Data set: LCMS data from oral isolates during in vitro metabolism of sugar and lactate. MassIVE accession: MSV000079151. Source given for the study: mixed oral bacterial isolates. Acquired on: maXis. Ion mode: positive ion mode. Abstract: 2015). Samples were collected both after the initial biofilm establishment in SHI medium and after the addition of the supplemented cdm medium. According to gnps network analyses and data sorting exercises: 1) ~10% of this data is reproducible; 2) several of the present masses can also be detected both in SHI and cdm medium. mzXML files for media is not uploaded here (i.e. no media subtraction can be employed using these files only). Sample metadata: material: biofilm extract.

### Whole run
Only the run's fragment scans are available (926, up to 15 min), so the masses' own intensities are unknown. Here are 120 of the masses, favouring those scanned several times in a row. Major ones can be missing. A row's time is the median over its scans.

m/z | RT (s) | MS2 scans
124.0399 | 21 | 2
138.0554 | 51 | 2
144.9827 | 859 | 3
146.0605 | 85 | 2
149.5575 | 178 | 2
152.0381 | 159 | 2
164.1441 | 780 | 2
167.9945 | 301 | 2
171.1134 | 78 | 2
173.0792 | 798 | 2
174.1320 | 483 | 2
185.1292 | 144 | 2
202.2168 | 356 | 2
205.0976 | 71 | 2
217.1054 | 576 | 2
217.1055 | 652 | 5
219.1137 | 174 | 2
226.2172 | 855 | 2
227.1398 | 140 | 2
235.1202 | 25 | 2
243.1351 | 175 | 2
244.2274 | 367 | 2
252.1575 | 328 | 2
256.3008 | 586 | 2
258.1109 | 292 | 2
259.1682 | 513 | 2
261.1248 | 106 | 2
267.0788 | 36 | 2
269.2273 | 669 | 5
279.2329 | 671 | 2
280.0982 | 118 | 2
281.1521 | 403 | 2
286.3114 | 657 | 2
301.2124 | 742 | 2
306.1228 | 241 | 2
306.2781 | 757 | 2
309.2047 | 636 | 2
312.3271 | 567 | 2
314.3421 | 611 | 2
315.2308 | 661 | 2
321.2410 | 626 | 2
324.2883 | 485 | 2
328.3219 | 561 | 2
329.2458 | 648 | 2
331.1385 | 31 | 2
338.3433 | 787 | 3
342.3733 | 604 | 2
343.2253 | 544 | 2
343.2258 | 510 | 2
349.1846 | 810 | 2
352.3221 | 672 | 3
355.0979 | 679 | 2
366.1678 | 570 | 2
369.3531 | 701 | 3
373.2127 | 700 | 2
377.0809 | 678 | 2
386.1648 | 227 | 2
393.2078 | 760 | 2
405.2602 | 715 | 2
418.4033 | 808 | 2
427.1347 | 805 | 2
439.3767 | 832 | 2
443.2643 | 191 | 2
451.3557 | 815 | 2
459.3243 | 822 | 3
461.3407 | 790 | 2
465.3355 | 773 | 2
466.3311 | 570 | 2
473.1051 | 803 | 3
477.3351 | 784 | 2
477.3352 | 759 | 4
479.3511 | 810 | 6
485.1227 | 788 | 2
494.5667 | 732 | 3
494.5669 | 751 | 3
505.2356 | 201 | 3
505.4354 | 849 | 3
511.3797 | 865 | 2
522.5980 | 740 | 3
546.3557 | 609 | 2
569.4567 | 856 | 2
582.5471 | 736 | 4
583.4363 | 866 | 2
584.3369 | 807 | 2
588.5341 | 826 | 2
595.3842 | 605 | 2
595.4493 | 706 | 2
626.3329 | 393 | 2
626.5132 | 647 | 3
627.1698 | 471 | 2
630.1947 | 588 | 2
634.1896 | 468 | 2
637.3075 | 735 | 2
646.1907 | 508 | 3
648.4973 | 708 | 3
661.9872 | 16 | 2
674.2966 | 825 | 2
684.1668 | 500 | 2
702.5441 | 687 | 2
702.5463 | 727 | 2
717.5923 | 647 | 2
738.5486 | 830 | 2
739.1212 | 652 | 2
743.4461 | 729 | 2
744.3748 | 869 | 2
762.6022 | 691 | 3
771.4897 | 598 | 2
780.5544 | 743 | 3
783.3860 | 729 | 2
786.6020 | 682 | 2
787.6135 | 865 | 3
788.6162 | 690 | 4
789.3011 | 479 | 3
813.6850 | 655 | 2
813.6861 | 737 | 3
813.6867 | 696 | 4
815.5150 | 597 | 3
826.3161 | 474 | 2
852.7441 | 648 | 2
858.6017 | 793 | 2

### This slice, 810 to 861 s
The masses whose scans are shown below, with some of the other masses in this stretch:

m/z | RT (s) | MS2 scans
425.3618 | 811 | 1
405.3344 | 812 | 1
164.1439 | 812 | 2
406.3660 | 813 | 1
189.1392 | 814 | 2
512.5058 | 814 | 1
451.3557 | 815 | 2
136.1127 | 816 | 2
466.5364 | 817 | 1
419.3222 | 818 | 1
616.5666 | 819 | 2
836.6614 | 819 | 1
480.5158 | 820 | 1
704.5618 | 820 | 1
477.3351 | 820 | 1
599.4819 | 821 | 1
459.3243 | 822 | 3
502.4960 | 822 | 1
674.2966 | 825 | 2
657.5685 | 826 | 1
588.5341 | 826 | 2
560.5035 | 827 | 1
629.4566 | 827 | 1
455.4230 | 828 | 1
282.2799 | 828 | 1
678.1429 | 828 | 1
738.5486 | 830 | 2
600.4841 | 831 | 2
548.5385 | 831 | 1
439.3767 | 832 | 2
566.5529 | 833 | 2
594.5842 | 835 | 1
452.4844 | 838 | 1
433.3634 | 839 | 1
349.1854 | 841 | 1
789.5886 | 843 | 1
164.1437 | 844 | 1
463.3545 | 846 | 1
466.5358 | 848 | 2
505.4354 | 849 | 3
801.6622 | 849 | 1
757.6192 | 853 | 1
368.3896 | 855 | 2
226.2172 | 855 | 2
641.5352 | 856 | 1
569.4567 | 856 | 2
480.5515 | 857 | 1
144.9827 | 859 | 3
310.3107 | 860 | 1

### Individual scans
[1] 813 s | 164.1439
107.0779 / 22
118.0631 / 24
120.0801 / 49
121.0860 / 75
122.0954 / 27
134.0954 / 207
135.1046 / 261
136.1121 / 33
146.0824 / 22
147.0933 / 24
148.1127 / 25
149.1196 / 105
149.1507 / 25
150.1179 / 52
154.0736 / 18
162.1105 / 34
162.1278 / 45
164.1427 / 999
C11H18N+; most likely C11H17N as [M+H]+. No structure assigned. Class: Pyridines and derivatives. A better scan would help confirm this.
Fragment ions:
- 164.1427 = precursor
- 148.1127 = C10H14N+
- 136.1121 = C9H14N+
- 134.0954 = C9H12N+
- 122.0954 = C8H12N+
- 120.0801 = C8H10N+

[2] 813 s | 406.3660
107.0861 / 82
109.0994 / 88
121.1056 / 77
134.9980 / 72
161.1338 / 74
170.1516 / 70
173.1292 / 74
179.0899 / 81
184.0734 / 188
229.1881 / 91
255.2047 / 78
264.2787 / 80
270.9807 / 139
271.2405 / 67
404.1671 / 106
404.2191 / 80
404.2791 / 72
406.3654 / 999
Low-mass fragments fit 107.0861 C8H11+. Formula: undetermined. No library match.

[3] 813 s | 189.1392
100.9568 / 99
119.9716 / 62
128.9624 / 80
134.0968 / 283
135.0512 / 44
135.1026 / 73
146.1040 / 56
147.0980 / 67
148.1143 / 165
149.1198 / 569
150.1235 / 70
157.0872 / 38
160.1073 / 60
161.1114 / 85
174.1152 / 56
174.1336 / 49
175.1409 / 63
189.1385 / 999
Ion formula C12H17N2+; adduct and structure open. A better scan would help confirm this.
Fragment ions:
- 189.1385 = precursor
- 134.0968 = C9H12N+

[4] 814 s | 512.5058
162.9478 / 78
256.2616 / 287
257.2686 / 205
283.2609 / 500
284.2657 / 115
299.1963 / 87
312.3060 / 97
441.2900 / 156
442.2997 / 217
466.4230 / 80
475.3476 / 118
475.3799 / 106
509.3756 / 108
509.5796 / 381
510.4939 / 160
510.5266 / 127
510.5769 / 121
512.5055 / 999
Ion formula probably C32H66NO3+.

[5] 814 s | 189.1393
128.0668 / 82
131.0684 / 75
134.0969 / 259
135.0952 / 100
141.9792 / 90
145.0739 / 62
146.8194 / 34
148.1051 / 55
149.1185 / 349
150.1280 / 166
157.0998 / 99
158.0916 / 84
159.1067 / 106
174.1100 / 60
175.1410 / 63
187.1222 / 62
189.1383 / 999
C12H17N2+; most likely C12H16N2 as [M+H]+. No structure assigned.

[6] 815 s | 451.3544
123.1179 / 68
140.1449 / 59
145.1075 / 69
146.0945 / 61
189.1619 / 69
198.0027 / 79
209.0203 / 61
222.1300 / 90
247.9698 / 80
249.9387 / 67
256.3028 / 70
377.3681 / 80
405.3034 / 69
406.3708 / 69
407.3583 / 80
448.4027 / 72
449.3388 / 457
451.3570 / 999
Losses from the precursor: CO2 to 407.3583. Low-mass fragments fit 140.1449 C9H18N+, 123.1179 C9H15+. Formula: undetermined. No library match.

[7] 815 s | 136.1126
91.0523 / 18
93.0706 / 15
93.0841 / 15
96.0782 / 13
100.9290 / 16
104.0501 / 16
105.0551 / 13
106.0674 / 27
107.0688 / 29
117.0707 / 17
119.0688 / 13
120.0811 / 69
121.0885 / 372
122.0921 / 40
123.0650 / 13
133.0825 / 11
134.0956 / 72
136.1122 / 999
Ion formula C9H14N+; adduct and structure open. A better scan would help confirm this.
Fragment ions:
- 136.1122 = precursor
- 120.0811 = C8H10N+
- 93.0706 = C7H9+
- 91.0523 = C7H7+

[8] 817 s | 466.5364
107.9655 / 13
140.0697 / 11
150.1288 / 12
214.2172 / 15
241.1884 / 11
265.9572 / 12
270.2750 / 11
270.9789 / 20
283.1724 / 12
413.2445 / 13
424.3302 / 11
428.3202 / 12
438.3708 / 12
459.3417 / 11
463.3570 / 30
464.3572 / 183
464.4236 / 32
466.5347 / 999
Ion formula probably C32H68N+.

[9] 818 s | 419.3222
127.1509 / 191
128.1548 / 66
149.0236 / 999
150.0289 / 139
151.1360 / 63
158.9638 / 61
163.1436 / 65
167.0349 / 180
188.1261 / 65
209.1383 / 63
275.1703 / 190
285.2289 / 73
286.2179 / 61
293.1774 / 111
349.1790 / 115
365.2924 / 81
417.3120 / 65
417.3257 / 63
C26H43O4+; most likely C26H42O4 as [M+H]+. No structure assigned. Class: Benzene and substituted derivatives. A better scan would help confirm this.
Chance of each structure for C26H42O4 [M+H]+:
- Diisononyl phthalate, CC(C)CCCCCCOC(=O)c1ccccc1C(=O)OCCCCCCC(C)C (0.09)
- Dinonyl phthalate, CCCCCCCCCOC(=O)c1ccccc1C(=O)OCCCCCCCCC (0.03)
- Di(2-nonyl) phthalate, CCCCCCCC(C)OC(=O)c1ccccc1C(=O)OC(C)CCCCCCC (0.03)
- Octyl decyl phthalate, CCCCCCCCCCOC(=O)c1ccccc1C(=O)OCCCCCCCC (0.03)
- bis(7-methyloctan-2-yl) benzene-1,2-dicarboxylate, CC(C)CCCCC(C)OC(=O)c1ccccc1C(=O)OC(C)CCCCC(C)C (0.03)
- something else (0.79)
Fragment ions:
- 293.1774 = C17H25O4+
- 167.0349 = C8H7O4+
- 149.0236 = C8H5O3+

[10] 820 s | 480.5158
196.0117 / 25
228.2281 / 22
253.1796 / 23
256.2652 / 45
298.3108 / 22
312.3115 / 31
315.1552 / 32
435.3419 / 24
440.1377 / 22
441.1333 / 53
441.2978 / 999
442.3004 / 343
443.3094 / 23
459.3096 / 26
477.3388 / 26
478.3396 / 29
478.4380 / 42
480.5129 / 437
Ion formula probably C32H66NO+. Much of the strong signal is not assigned to this ion.

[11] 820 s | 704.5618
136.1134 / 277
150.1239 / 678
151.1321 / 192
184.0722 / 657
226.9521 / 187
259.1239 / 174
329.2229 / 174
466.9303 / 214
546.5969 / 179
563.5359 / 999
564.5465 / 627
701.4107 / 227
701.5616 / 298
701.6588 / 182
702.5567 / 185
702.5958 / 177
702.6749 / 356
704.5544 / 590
Ion formula probably C39H79NO7P+.

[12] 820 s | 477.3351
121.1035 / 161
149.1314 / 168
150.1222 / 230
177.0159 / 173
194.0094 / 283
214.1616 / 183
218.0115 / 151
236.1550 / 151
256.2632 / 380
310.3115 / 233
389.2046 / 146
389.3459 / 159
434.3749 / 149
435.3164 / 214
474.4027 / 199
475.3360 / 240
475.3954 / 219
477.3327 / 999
Ion formula probably C27H45N2O5+.

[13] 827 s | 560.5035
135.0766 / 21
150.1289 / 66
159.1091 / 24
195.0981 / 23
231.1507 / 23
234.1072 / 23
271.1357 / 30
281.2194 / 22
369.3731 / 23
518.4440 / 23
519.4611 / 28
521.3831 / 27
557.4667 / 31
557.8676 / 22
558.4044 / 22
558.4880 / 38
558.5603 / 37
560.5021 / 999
Ion formula probably C34H67NNaO3+. Another ion of the same compound would help confirm this.

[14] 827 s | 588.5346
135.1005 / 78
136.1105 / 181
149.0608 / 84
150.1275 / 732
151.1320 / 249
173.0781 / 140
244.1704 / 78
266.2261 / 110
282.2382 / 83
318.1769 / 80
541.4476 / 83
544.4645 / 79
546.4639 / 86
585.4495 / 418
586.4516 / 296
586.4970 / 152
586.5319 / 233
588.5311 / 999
Ion formula C36H71NNaO3+; adduct and structure open. Another ion of the same compound would help confirm this.

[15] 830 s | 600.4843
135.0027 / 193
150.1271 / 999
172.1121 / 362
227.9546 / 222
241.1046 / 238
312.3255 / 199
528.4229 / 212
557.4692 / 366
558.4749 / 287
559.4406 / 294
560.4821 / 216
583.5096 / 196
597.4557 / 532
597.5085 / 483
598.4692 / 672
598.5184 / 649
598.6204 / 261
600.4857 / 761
Losses from the precursor: C2H2O to 558.4749. Formula: undetermined. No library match.

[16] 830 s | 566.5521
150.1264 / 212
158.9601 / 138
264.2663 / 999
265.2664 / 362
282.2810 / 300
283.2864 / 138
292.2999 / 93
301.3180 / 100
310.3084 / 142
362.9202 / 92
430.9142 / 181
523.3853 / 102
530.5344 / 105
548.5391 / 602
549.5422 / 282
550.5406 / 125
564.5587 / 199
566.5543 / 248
Cer 18:1;O2/18:0, C36H71NO3, [M+H]+; ceramide by its class-specific fragments.
Fragment ions:
- 566.5543 = precursor
- 548.5391 = C36H70NO2+
- 530.5344 = C36H68NO+
- 310.3084 = C20H40NO+
- 292.2999 = C20H38N+
- 282.2810 = C18H36NO+
- 264.2663 = C18H34N+
- 150.1264 = C10H16N+

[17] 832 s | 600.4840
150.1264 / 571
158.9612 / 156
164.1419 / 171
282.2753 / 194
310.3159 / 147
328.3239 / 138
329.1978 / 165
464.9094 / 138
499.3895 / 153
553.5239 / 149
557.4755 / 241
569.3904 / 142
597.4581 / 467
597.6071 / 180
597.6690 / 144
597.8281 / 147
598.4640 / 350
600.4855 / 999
Losses from the precursor: HNCO to 557.4755. Candidate ion formulas, none certain: C34H66NO7+ 0.19; C41H62NO2+ 0.09. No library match.

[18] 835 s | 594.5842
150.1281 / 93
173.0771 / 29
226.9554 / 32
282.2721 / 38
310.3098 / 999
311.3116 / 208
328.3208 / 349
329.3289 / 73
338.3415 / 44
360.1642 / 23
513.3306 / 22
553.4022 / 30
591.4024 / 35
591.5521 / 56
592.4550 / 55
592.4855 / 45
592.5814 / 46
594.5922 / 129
C38H76NO3+; most likely C38H75NO3 as [M+H]+. No structure assigned.
Chance of each structure for C38H75NO3 [M+H]+:
- 2-(octadecanoylamino)ethyl octadecanoate, CCCCCCCCCCCCCCCCCC(=O)NCCOC(=O)CCCCCCCCCCCCCCCCC (0.18)
- N-(2-hydroxyethyl)-N-octadecanoyloctadecanamide, CCCCCCCCCCCCCCCCCC(=O)N(CCO)C(=O)CCCCCCCCCCCCCCCCC (0.03)
- something else (0.79)
Fragment ions:
- 338.3415 = C22H44NO+
- 328.3208 = C20H42NO2+
- 310.3098 = C20H40NO+
- 150.1281 = C10H16N+

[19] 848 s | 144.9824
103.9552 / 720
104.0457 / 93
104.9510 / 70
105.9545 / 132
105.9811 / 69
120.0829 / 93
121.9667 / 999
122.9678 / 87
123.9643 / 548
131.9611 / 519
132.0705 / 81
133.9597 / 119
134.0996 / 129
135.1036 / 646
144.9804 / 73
Reads as inorganic or metal-containing ion.

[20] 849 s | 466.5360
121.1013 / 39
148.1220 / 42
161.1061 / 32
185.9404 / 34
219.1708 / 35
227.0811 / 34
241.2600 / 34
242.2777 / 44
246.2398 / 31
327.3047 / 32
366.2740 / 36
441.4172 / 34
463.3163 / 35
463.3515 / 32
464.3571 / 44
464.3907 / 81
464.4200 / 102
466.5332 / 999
Ion formula probably C32H68N+. A better scan would help confirm this.

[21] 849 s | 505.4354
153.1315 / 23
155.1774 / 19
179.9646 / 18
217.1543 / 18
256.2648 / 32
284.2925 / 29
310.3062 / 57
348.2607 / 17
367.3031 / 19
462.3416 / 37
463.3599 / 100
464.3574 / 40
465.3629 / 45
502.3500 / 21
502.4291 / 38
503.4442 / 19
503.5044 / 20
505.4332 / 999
Low-mass fragments fit 155.1774 C11H23+. Formula: undetermined. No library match.

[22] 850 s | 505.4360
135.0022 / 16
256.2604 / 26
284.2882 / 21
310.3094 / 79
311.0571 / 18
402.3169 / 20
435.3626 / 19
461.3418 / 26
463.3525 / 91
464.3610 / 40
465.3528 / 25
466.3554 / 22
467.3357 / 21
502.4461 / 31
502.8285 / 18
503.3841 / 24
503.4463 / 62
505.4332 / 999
Ion formula probably C29H58N2NaO3+. A better scan would help confirm this.

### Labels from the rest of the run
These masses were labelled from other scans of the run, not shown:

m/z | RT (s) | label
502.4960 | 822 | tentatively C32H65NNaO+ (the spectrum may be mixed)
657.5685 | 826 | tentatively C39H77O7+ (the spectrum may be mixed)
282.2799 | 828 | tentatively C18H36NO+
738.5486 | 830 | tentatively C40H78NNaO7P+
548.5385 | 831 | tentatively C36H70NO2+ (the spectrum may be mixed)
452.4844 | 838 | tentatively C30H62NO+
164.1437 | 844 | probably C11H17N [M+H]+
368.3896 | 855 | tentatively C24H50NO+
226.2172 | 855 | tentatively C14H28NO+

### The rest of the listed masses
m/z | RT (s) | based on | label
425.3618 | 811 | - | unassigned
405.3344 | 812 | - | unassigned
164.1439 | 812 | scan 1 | probably C11H17N [M+H]+
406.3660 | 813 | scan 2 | unassigned
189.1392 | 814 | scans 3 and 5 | probably C12H16N2 [M+H]+
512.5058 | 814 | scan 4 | tentatively C32H66NO3+
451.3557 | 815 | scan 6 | unassigned
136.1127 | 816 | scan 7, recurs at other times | probably C9H14N+ (perhaps background, or a peak's tail)
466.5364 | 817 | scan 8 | tentatively C32H68N+
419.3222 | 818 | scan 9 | probably C26H42O4 [M+H]+
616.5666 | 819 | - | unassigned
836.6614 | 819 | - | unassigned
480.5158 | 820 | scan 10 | tentatively C32H66NO+ (the spectrum may be mixed)
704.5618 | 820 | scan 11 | tentatively C39H79NO7P+
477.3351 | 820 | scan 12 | tentatively C27H45N2O5+
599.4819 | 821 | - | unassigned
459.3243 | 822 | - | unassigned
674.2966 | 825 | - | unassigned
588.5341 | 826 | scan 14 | probably C36H71NNaO3+
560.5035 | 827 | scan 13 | tentatively C34H67NNaO3+
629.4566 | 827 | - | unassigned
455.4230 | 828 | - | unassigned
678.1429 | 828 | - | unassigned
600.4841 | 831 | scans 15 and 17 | unassigned
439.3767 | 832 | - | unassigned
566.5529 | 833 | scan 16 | Cer 18:1;O2/18:0, C36H71NO3 [M+H]+
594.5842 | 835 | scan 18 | probably C38H75NO3 [M+H]+
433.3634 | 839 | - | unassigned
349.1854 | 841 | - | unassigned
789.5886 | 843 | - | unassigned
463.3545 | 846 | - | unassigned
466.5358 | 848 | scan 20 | tentatively C32H68N+
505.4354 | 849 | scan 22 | tentatively C29H58N2NaO3+
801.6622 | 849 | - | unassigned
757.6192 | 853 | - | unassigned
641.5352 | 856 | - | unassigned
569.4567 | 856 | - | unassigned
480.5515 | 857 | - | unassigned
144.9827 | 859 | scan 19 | probably an inorganic or metal-containing ion
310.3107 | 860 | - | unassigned